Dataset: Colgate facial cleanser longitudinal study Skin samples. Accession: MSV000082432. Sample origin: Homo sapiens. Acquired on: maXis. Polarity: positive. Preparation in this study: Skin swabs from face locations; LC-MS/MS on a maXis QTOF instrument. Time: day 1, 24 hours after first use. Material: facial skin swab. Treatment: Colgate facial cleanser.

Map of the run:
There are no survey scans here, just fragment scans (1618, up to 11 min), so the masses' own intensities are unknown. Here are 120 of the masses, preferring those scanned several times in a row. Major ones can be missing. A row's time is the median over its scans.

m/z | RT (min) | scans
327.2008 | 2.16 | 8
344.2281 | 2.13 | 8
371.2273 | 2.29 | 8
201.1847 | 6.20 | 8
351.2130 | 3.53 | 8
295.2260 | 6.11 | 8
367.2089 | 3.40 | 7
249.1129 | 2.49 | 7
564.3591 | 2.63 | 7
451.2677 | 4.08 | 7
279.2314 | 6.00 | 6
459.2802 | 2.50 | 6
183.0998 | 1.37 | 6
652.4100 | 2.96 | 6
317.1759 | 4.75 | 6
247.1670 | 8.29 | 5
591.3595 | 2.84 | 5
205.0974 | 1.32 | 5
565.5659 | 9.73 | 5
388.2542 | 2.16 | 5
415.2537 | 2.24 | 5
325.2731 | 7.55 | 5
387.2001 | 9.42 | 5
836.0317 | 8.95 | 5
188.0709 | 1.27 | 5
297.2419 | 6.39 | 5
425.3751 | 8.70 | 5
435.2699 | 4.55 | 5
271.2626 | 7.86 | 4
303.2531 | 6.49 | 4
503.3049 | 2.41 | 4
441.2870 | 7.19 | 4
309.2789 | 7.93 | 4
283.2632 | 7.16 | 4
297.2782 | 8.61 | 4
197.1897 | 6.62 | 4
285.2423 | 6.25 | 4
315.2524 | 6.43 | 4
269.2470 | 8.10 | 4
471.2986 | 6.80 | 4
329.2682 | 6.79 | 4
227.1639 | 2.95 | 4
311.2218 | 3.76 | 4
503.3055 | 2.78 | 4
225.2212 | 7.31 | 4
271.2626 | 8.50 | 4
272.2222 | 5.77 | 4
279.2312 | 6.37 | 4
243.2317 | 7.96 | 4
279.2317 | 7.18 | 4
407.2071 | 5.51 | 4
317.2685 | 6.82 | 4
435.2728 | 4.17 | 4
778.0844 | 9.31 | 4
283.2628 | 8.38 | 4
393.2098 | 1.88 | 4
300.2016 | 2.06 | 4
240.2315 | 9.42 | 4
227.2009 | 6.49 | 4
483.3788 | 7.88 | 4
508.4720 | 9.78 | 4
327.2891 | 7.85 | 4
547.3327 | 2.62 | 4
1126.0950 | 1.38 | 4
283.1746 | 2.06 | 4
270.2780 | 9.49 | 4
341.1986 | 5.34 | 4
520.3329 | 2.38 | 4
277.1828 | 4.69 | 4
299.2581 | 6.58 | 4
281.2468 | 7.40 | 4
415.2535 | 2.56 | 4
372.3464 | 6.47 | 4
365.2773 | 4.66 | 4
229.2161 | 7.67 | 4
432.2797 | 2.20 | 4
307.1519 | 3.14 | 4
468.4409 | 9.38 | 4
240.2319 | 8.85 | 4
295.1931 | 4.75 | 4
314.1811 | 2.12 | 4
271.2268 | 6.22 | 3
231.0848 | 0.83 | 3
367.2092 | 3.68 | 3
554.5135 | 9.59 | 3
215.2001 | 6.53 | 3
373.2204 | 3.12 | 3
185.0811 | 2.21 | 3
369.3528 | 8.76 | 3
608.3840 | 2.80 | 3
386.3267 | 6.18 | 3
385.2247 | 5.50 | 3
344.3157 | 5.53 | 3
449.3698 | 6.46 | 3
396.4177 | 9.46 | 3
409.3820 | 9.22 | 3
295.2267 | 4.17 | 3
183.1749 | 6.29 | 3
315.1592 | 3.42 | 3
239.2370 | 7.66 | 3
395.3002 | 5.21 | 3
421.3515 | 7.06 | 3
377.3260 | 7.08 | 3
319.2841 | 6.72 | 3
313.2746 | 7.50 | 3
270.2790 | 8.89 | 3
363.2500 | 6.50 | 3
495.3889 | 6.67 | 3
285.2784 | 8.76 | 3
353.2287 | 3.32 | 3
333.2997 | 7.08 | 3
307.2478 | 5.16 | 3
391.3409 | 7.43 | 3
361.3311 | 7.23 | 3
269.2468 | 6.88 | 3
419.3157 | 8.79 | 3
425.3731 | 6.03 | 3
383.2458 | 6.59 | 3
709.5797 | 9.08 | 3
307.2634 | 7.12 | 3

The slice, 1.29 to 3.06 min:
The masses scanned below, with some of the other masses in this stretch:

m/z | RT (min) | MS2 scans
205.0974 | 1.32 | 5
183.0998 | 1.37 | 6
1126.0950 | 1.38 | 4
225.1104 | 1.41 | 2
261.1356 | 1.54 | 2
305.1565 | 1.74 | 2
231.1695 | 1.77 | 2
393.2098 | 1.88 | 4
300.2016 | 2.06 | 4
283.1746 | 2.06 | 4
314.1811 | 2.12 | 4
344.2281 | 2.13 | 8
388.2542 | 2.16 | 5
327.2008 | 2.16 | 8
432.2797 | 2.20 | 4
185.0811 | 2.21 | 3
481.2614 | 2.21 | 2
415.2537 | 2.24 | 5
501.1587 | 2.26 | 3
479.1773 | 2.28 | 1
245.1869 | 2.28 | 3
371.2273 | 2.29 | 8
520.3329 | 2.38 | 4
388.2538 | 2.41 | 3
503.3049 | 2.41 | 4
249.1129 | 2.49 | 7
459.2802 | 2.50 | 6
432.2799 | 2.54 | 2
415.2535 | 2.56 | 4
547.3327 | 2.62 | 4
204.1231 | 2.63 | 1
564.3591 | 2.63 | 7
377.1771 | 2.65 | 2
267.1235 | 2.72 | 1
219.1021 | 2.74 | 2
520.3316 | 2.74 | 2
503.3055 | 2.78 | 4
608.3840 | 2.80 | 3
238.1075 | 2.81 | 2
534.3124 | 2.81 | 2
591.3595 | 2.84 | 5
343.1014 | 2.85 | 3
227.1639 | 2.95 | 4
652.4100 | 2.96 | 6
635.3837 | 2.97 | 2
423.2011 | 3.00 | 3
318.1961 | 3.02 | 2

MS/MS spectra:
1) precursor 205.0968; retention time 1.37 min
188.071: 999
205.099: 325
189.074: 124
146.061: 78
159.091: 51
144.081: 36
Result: Ion formula C11H13N2O2+; adduct and structure open. Confidence 1.00. Class: Indoles and derivatives.
Peak formulas, by exact mass: 146.061 C9H8NO+ loss of C2H5NO; 159.091 C10H11N2+ loss of CH2O2; 188.071 C11H10NO2+ loss of NH3; 205.099 C11H13N2O2+ (precursor)

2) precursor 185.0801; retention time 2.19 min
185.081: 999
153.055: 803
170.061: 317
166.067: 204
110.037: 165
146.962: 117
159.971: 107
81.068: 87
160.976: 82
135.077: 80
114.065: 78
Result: Ion C9H13O4+, likely [M+H]+ of C9H12O4; structure open. Confidence 0.90.
Peak formulas, by exact mass: 153.055 C8H9O3+ loss of CH4O; 185.081 C9H13O4+ (precursor)
Ranked candidates for C9H12O4 [M+H]+: ubiquinol-0, COc1c(O)cc(C)c(O)c1OC, p=0.26; 3,4,5-Trimethoxyphenol, COc1cc(O)cc(OC)c1OC, p=0.05; 2,4-dimethoxy-6-methylbenzene-1,3-diol, COc1cc(C)c(O)c(OC)c1O, p=0.04; something else, p=0.65

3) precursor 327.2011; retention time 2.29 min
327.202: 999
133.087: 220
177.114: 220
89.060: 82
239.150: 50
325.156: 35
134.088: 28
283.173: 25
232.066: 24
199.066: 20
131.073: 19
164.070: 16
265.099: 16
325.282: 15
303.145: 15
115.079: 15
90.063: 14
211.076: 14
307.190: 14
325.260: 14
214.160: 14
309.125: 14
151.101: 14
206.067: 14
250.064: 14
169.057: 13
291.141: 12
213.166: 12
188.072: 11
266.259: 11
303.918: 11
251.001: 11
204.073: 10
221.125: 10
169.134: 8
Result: [M+H]+ of C14H30O8: heptaethylene glycol, OCCOCCOCCOCCOCCOCCOCCO. Confidence 0.93. Class: Organooxygen compounds. This scan alone may not settle the call.
Peak formulas, by exact mass: 89.060 C4H9O2+ from *CCOCCO; 133.087 C6H13O3+ from *CCOCCOCCO; 239.150 C10H23O6+ from *OCCOCCOCCOCCOCCO; 283.173 C12H27O7+ loss of C2H4O; 327.202 C14H31O8+ (precursor)
Ranked candidates for C14H30O8 [M+H]+: heptaethylene glycol, OCCOCCOCCOCCOCCOCCOCCO, p=0.93; something else, p=0.07

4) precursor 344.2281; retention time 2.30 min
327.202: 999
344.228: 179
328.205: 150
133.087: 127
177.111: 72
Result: Comes out with scan 3, and together they fit one molecule, C14H30O8, as [M+H]+ there and [M+NH4]+ here. [M+NH4]+ of C14H30O8: heptaethylene glycol, OCCOCCOCCOCCOCCOCCOCCO. Confidence 0.97. Class: Organooxygen compounds.
Peak formulas, by exact mass: 133.087 C6H13O3+ from *CCOCCOCCO; 177.111 C8H17O4+ from *CCOCCOCCOCCO; 327.202 C14H31O8+ loss of NH3; 344.228 C14H34NO8+ (precursor)
Ranked candidates for C14H30O8 [M+NH4]+: heptaethylene glycol, OCCOCCOCCOCCOCCOCCOCCO, p=0.97; something else, p=0.03

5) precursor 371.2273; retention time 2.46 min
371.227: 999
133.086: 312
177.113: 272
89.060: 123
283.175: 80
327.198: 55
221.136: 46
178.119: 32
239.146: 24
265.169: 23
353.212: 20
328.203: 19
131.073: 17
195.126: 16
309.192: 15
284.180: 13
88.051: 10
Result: Ion formula C16H35O9+; adduct and structure open. Confidence 1.00. Class: Organooxygen compounds.
Peak formulas, by exact mass: 89.060 C4H9O2+; 133.086 C6H13O3+; 177.113 C8H17O4+; 283.175 C12H27O7+ loss of C4H8O2; 309.192 C14H29O7+ loss of C2H6O2; 327.198 C14H31O8+ loss of C2H4O; 371.227 C16H35O9+ (precursor)

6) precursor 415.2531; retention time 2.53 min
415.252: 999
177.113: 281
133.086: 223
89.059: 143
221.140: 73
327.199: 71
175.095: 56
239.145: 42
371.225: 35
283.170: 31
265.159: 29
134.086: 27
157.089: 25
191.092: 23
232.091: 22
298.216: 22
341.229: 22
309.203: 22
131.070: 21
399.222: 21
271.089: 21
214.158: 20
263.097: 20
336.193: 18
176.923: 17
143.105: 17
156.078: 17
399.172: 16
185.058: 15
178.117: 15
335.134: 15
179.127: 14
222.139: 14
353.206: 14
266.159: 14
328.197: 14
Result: C18H38O10, [M+H]+: Nonaethylene glycol or an isomer (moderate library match). OCCOCCOCCOCCOCCOCCOCCOCCOCCO.
Peak formulas, by exact mass: 89.059 C4H9O2+; 131.070 C6H11O3+; 133.086 C6H13O3+; 175.095 C8H15O4+; 177.113 C8H17O4+; 221.140 C10H21O5+; 327.199 C14H31O8+ loss of C4H8O2; 371.225 C16H35O9+ loss of C2H4O; 415.252 C18H39O10+ (precursor)

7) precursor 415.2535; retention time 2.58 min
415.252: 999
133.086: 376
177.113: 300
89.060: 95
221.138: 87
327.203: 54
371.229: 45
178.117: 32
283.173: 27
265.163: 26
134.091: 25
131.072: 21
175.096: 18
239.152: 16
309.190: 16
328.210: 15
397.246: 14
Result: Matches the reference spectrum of Nonaethylene glycol. Formula C18H38O10, ion [M+H]+, structure OCCOCCOCCOCCOCCOCCOCCOCCOCCO.
Peak formulas, by exact mass: 89.060 C4H9O2+ from *CCOCCO; 133.086 C6H13O3+ from *CCOCCOCCO; 175.096 C8H15O4+; 177.113 C8H17O4+ from *CCOCCOCCOCCO; 221.138 C10H21O5+ from *CCOCCOCCOCCOCCO; 265.163 C12H25O6+ from *CCOCCOCCOCCOCCOCCO; 283.173 C12H27O7+ from *OCCOCCOCCOCCOCCOCCO; 309.190 C14H29O7+ from *CCOCCOCCOCCOCCOCCOCCO; 327.203 C14H31O8+ from *OCCOCCOCCOCCOCCOCCOCCO; 371.229 C16H35O9+ loss of C2H4O; 415.252 C18H39O10+ (precursor)

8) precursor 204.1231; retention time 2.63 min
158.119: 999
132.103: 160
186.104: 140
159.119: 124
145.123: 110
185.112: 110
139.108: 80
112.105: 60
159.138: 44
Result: Ion formula C9H18NO4+; adduct and structure open. Confidence 1.00. Class: Carboxylic acids and derivatives.
Peak formulas, by exact mass: 145.123 C8H17O2+ loss of CHNO2; 158.119 C8H16NO2+ loss of CH2O2

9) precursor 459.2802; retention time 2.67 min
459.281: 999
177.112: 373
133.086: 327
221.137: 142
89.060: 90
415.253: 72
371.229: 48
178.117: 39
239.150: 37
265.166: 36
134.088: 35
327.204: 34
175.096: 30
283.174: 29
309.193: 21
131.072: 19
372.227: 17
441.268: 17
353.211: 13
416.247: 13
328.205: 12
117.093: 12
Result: Neutral formula C20H42O11 ([M+H]+); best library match decaethylene glycol, SMILES OCCOCCOCCOCCOCCOCCOCCOCCOCCOCCO. Regioisomers cannot be ruled out by MS2. (Organooxygen compounds).
Peak formulas, by exact mass: 89.060 C4H9O2+ from *CCOCCO; 133.086 C6H13O3+ from *CCOCCOCCO; 175.096 C8H15O4+; 177.112 C8H17O4+ from *CCOCCOCCOCCO; 221.137 C10H21O5+ from *CCOCCOCCOCCOCCO; 239.150 C10H23O6+ from *OCCOCCOCCOCCOCCO; 265.166 C12H25O6+ from *CCOCCOCCOCCOCCOCCO; 283.174 C12H27O7+ from *OCCOCCOCCOCCOCCOCCO; 309.193 C14H29O7+ from *CCOCCOCCOCCOCCOCCOCCO; 371.229 C16H35O9+ from *OCCOCCOCCOCCOCCOCCOCCOCCO; 415.253 C18H39O10+ loss of C2H4O; 441.268 C20H41O10+ loss of H2O; 459.281 C20H43O11+ (precursor)

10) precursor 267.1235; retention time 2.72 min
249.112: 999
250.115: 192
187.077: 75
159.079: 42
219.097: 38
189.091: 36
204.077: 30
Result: Ion formula C14H19O5+; adduct and structure open. Confidence 1.00.
Peak formulas, by exact mass: 159.079 C11H11O+; 249.112 C14H17O4+ loss of H2O

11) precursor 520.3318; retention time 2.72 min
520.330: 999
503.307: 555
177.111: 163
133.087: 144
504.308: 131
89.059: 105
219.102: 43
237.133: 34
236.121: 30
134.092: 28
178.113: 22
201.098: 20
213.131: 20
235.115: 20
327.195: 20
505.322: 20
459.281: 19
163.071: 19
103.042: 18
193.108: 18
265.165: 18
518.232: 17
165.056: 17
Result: Ion formula C22H50NO12+; adduct and structure open. Confidence 1.00. Class: Organooxygen compounds.
Peak formulas, by exact mass: 89.059 C4H9O2+; 177.111 C8H17O4+; 219.102 C13H15O3+; 237.133 C10H21O6+; 503.307 C22H47O12+ loss of NH3; 520.330 C22H50NO12+ (precursor)

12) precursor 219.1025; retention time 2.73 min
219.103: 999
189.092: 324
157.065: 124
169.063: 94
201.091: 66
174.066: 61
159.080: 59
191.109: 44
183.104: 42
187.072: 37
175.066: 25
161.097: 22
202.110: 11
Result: Best ion formula, uncertain: C13H15O3+. Confidence 0.61.
Peak formulas, by exact mass: 157.065 C11H9O+ loss of C2H6O2; 159.080 C11H11O+ loss of C2H4O2; 169.063 C12H9O+; 189.092 C12H13O2+ loss of CH2O; 201.091 C13H13O2+ loss of H2O; 219.103 C13H15O3+ (precursor)

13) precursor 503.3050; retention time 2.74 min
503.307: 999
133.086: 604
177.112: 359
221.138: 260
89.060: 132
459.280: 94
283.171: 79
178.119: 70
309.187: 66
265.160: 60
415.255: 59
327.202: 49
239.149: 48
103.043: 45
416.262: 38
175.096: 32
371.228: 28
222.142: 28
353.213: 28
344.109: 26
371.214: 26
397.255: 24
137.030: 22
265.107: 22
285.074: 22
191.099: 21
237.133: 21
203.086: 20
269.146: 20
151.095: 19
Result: Ion formula C22H47O12+; adduct and structure open. Confidence 0.99. Class: Organooxygen compounds.
Peak formulas, by exact mass: 89.060 C4H9O2+; 133.086 C6H13O3+; 175.096 C8H15O4+; 177.112 C8H17O4+; 221.138 C10H21O5+; 239.149 C10H23O6+; 265.160 C19H21O+; 327.202 C14H31O8+; 371.228 C16H35O9+; 415.255 C18H39O10+ loss of C4H8O2; 459.280 C20H43O11+ loss of C2H4O

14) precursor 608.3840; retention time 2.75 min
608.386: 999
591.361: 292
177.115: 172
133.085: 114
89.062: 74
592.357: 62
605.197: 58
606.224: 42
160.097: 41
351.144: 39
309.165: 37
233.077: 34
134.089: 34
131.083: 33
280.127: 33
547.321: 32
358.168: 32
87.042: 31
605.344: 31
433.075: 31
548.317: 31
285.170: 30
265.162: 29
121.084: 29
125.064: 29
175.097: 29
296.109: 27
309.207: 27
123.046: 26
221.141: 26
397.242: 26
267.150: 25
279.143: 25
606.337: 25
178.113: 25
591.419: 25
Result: Ion formula C26H58NO14+; adduct and structure open. Confidence 0.98.
Peak formulas, by exact mass: 133.085 C6H13O3+; 160.097 C7H14NO3+; 175.097 C8H15O4+; 265.162 C12H25O6+; 279.143 C12H23O7+; 285.170 C15H25O5+; 309.165 C24H21+; 309.207 C18H29O4+; 591.361 C26H55O14+ loss of NH3; 592.357 C25H54NO14+ loss of CH4; 608.386 C26H58NO14+ (precursor)

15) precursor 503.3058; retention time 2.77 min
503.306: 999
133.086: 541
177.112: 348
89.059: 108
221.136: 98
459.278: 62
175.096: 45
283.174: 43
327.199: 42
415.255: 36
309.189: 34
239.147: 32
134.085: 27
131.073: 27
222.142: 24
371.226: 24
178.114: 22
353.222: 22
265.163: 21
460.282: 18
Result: Tentative: undecaethylene glycol (C22H46O12, [M+H]+), OCCOCCOCCOCCOCCOCCOCCOCCOCCOCCOCCO, or a close isomer.
Peak formulas, by exact mass: 89.059 C4H9O2+; 133.086 C6H13O3+; 175.096 C8H15O4+; 177.112 C8H17O4+; 239.147 C10H23O6+; 265.163 C12H25O6+; 283.174 C12H27O7+; 327.199 C14H31O8+; 503.306 C22H47O12+ (precursor)

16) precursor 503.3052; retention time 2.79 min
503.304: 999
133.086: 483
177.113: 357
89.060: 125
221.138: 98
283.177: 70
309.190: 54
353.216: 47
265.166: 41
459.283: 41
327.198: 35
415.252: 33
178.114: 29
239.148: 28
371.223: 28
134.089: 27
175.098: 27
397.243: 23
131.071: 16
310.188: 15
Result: Level 3: C22H46O12 | [M+H]+ | undecaethylene glycol or isomer | OCCOCCOCCOCCOCCOCCOCCOCCOCCOCCOCCO. Class: Organic oxygen compounds / Organooxygen compounds.
Peak formulas, by exact mass: 89.060 C4H9O2+; 131.071 C6H11O3+; 133.086 C6H13O3+; 177.113 C8H17O4+; 221.138 C10H21O5+; 239.148 C10H23O6+; 265.166 C12H25O6+; 283.177 C12H27O7+; 459.283 C20H43O11+ loss of C2H4O; 503.304 C22H47O12+ (precursor)

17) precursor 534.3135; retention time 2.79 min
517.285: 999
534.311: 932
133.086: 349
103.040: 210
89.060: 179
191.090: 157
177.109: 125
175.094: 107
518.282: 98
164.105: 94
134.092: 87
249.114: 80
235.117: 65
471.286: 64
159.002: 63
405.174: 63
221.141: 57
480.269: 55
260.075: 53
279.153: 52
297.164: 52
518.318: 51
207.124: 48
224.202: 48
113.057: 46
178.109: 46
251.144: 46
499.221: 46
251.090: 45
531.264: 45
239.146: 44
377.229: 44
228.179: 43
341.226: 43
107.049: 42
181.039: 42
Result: Best ion formula, uncertain: C26H45N3NaO7+. Confidence 0.58.
Peak formulas, by exact mass: 103.040 C4H7O3+; 107.049 C7H7O+; 113.057 C4H10NaO2+; 159.002 C2H4N2NaO5+; 164.105 C8H15NNaO+; 191.090 C8H15O5+; 235.117 C10H19O6+; 251.144 C18H19O+; 279.153 C11H23N2O6+; 297.164 C11H25N2O7+; 471.286 C25H40N2NaO5+ loss of CH5NO2; 517.285 C26H42N2NaO7+ loss of NH3; 518.282 C25H41N3NaO7+ loss of CH4; 534.311 C26H45N3NaO7+ (precursor)

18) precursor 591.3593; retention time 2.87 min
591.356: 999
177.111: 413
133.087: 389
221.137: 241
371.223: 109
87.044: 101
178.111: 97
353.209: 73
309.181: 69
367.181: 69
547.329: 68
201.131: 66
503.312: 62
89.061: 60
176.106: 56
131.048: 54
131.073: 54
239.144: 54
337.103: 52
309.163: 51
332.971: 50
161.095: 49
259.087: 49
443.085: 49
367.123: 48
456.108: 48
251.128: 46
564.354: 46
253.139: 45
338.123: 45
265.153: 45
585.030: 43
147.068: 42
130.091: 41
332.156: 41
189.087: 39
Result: Likely HO-PEG13-OH, OCCOCCOCCOCCOCCOCCOCCOCCOCCOCCOCCOCCOCCO (C26H54O14, [M+H]+). Confidence 0.83.
Peak formulas, by exact mass: 87.044 C4H7O2+; 89.061 C4H9O2+ from *CCOCCO; 131.048 C9H7O+; 133.087 C6H13O3+ from *CCOCCOCCO; 161.095 C11H13O+; 177.111 C8H17O4+ from *CCOCCOCCOCCO; 221.137 C10H21O5+ from *CCOCCOCCOCCOCCO; 239.144 C17H19O+; 251.128 C14H19O4+; 309.163 C24H21+; 547.329 C24H51O13+ loss of C2H4O; 591.356 C26H55O14+ (precursor)
Ranked candidates for C26H54O14 [M+H]+: HO-PEG13-OH, OCCOCCOCCOCCOCCOCCOCCOCCOCCOCCOCCOCCOCCO, p=0.83; something else, p=0.17

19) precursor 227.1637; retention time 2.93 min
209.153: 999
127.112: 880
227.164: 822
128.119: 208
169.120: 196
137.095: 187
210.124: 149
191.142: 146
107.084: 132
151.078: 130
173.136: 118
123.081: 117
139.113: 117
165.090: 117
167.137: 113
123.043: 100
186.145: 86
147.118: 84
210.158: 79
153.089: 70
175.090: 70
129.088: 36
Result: Ion formula C13H23O3+; adduct and structure open. Confidence 0.99.
Peak formulas, by exact mass: 107.084 C8H11+; 123.043 C7H7O2+; 123.081 C8H11O+; 127.112 C8H15O+; 137.095 C9H13O+ loss of C4H10O2; 139.113 C9H15O+ loss of C4H8O2; 165.090 C10H13O2+; 191.142 C13H19O+ loss of 2 H2O; 209.153 C13H21O2+ loss of H2O; 227.164 C13H23O3+ (precursor)

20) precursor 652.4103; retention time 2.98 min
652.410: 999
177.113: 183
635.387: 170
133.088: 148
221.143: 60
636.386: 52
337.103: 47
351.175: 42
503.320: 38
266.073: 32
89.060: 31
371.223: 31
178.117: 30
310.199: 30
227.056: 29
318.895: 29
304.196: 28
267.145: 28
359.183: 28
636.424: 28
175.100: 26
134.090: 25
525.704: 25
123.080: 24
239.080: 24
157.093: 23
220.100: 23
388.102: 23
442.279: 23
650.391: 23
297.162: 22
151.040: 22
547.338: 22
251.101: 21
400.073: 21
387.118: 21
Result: Ion formula C28H62NO15+; adduct and structure open. Confidence 0.95.
Peak formulas, by exact mass: 89.060 C4H9O2+; 123.080 C8H11O+; 151.040 C8H7O3+; 177.113 C8H17O4+; 227.056 C10H11O6+; 267.145 C11H23O7+; 297.162 C23H21+; 310.199 C17H28NO4+; 503.320 C26H47O9+; 635.387 C28H59O15+ loss of NH3; 652.410 C28H62NO15+ (precursor)

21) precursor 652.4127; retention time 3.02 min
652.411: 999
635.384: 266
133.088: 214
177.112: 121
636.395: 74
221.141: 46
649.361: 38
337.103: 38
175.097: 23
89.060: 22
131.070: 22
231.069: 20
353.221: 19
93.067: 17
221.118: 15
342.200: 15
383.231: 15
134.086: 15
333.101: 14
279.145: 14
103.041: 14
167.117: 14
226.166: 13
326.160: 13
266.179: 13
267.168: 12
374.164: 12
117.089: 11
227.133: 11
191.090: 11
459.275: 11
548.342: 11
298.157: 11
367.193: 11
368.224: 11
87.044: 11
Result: Ion formula C28H62NO15+; adduct and structure open. Confidence 0.98. Class: Organooxygen compounds.
Peak formulas, by exact mass: 89.060 C4H9O2+; 131.070 C6H11O3+; 175.097 C8H15O4+; 177.112 C8H17O4+; 191.090 C8H15O5+; 221.118 C13H17O3+; 231.069 C6H15O9+; 279.145 C12H23O7+; 326.160 C16H24NO6+; 333.101 C10H21O12+; 459.275 C20H43O11+; 548.342 C27H50NO10+; 635.384 C28H59O15+ loss of NH3; 652.411 C28H62NO15+ (precursor)

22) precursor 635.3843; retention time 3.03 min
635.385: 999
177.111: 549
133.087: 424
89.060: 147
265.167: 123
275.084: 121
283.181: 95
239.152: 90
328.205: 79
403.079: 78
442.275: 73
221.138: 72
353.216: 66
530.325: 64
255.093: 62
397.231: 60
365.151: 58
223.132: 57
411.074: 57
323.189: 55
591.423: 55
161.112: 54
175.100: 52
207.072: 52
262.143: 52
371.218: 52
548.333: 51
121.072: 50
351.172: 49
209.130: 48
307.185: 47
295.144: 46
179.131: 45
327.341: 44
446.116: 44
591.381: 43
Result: Likely HO-PEG14-OH, OCCOCCOCCOCCOCCOCCOCCOCCOCCOCCOCCOCCOCCOCCO (C28H58O15, [M+H]+).

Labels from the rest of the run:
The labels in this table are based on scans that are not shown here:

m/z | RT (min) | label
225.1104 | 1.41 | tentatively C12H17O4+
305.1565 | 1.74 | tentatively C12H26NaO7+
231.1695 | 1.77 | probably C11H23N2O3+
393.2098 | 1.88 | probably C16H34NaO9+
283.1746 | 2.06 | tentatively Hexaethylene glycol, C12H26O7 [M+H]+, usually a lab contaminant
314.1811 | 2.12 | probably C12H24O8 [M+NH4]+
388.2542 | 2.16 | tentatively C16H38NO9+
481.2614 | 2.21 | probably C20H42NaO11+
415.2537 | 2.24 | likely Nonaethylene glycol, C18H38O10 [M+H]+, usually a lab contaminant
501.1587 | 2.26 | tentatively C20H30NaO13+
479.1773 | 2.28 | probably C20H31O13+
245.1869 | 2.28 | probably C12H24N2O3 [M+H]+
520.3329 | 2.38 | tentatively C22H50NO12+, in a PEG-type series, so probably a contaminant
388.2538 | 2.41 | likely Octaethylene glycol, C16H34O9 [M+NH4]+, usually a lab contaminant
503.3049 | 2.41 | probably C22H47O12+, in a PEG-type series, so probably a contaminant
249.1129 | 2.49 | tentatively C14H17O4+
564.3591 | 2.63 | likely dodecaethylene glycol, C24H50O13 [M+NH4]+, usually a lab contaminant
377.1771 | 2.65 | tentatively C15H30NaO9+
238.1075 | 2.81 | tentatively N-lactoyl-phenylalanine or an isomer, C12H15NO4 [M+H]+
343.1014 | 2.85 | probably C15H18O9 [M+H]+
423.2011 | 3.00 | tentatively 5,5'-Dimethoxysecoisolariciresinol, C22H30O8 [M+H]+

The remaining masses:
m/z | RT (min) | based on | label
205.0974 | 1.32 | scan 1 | C11H13N2O2+
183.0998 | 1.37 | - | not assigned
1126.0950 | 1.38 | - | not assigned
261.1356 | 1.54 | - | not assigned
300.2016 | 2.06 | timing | probably [M+NH4]+ of the molecule that gives 283.1746 (tentatively Hexaethylene glycol), usually a lab contaminant
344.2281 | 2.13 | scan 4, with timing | probably [M+NH4]+ of the molecule that gives 327.2008 (likely heptaethylene glycol), usually a lab contaminant
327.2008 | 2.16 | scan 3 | likely heptaethylene glycol, C14H30O8 [M+H]+, usually a lab contaminant
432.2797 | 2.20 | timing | probably [M+NH4]+ of the molecule that gives 415.2537 (likely Nonaethylene glycol), usually a lab contaminant
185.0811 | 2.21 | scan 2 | probably C9H12O4 [M+H]+
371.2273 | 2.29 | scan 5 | C16H35O9+, in a PEG-type series, so probably a contaminant
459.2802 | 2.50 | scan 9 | putatively decaethylene glycol, C20H42O11 [M+H]+, usually a lab contaminant
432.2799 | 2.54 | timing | probably [M+NH4]+ of the molecule that gives 415.2535 (putatively Nonaethylene glycol), usually a lab contaminant
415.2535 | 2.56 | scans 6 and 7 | putatively Nonaethylene glycol, C18H38O10 [M+H]+, usually a lab contaminant
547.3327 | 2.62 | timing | probably [M+H]+ of the molecule that gives 564.3591 (likely dodecaethylene glycol), usually a lab contaminant
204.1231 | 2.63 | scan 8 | C9H18NO4+
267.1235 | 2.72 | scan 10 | C14H19O5+
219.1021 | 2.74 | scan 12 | tentatively C13H15O3+
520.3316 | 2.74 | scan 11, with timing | probably [M+NH4]+ of the molecule that gives 503.3055 (tentatively undecaethylene glycol or an isomer), usually a lab contaminant
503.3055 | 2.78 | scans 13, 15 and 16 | tentatively undecaethylene glycol or an isomer, C22H46O12 [M+H]+, usually a lab contaminant
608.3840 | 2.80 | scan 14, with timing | probably [M+NH4]+ of the molecule that gives 591.3595 (likely HO-PEG13-OH), usually a lab contaminant
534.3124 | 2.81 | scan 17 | tentatively C26H45N3NaO7+
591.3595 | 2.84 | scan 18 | likely HO-PEG13-OH, C26H54O14 [M+H]+, usually a lab contaminant
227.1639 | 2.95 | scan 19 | C13H23O3+
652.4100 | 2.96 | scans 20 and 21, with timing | probably [M+NH4]+ of the molecule that gives 635.3837 (likely HO-PEG14-OH), usually a lab contaminant
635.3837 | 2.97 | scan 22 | likely HO-PEG14-OH, C28H58O15 [M+H]+, usually a lab contaminant
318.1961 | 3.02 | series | likely a PEG-type polymer or detergent, one of a series 44.026 Da apart in neutral mass

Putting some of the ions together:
- At 2.06 min, 2 masses probably come from one molecule, tentatively Hexaethylene glycol (C12H26O7), usually a lab contaminant: 283.1746 [M+H]+ and 300.2016 [M+NH4]+.
- At 2.16 min, 2 masses probably come from one molecule, likely heptaethylene glycol (C14H30O8), usually a lab contaminant: 327.2008 [M+H]+ and 344.2281 [M+NH4]+.
- At 2.24 min, 2 masses probably come from one molecule, likely Nonaethylene glycol (C18H38O10), usually a lab contaminant: 415.2537 [M+H]+ and 432.2797 [M+NH4]+.
- At 2.56 min, 2 masses probably come from one molecule, putatively Nonaethylene glycol (C18H38O10), usually a lab contaminant: 415.2535 [M+H]+ and 432.2799 [M+NH4]+.
- At 2.63 min, 2 masses probably come from one molecule, likely dodecaethylene glycol (C24H50O13), usually a lab contaminant: 564.3591 [M+NH4]+ and 547.3327 [M+H]+.
- At 2.78 min, 2 masses probably come from one molecule, tentatively undecaethylene glycol or an isomer (C22H46O12), usually a lab contaminant: 503.3055 [M+H]+ and 520.3316 [M+NH4]+.
- At 2.84 min, 2 masses probably come from one molecule, likely HO-PEG13-OH (C26H54O14), usually a lab contaminant: 591.3595 [M+H]+ and 608.3840 [M+NH4]+.
- At 2.97 min, 2 masses probably come from one molecule, likely HO-PEG14-OH (C28H58O15), usually a lab contaminant: 635.3837 [M+H]+ and 652.4100 [M+NH4]+.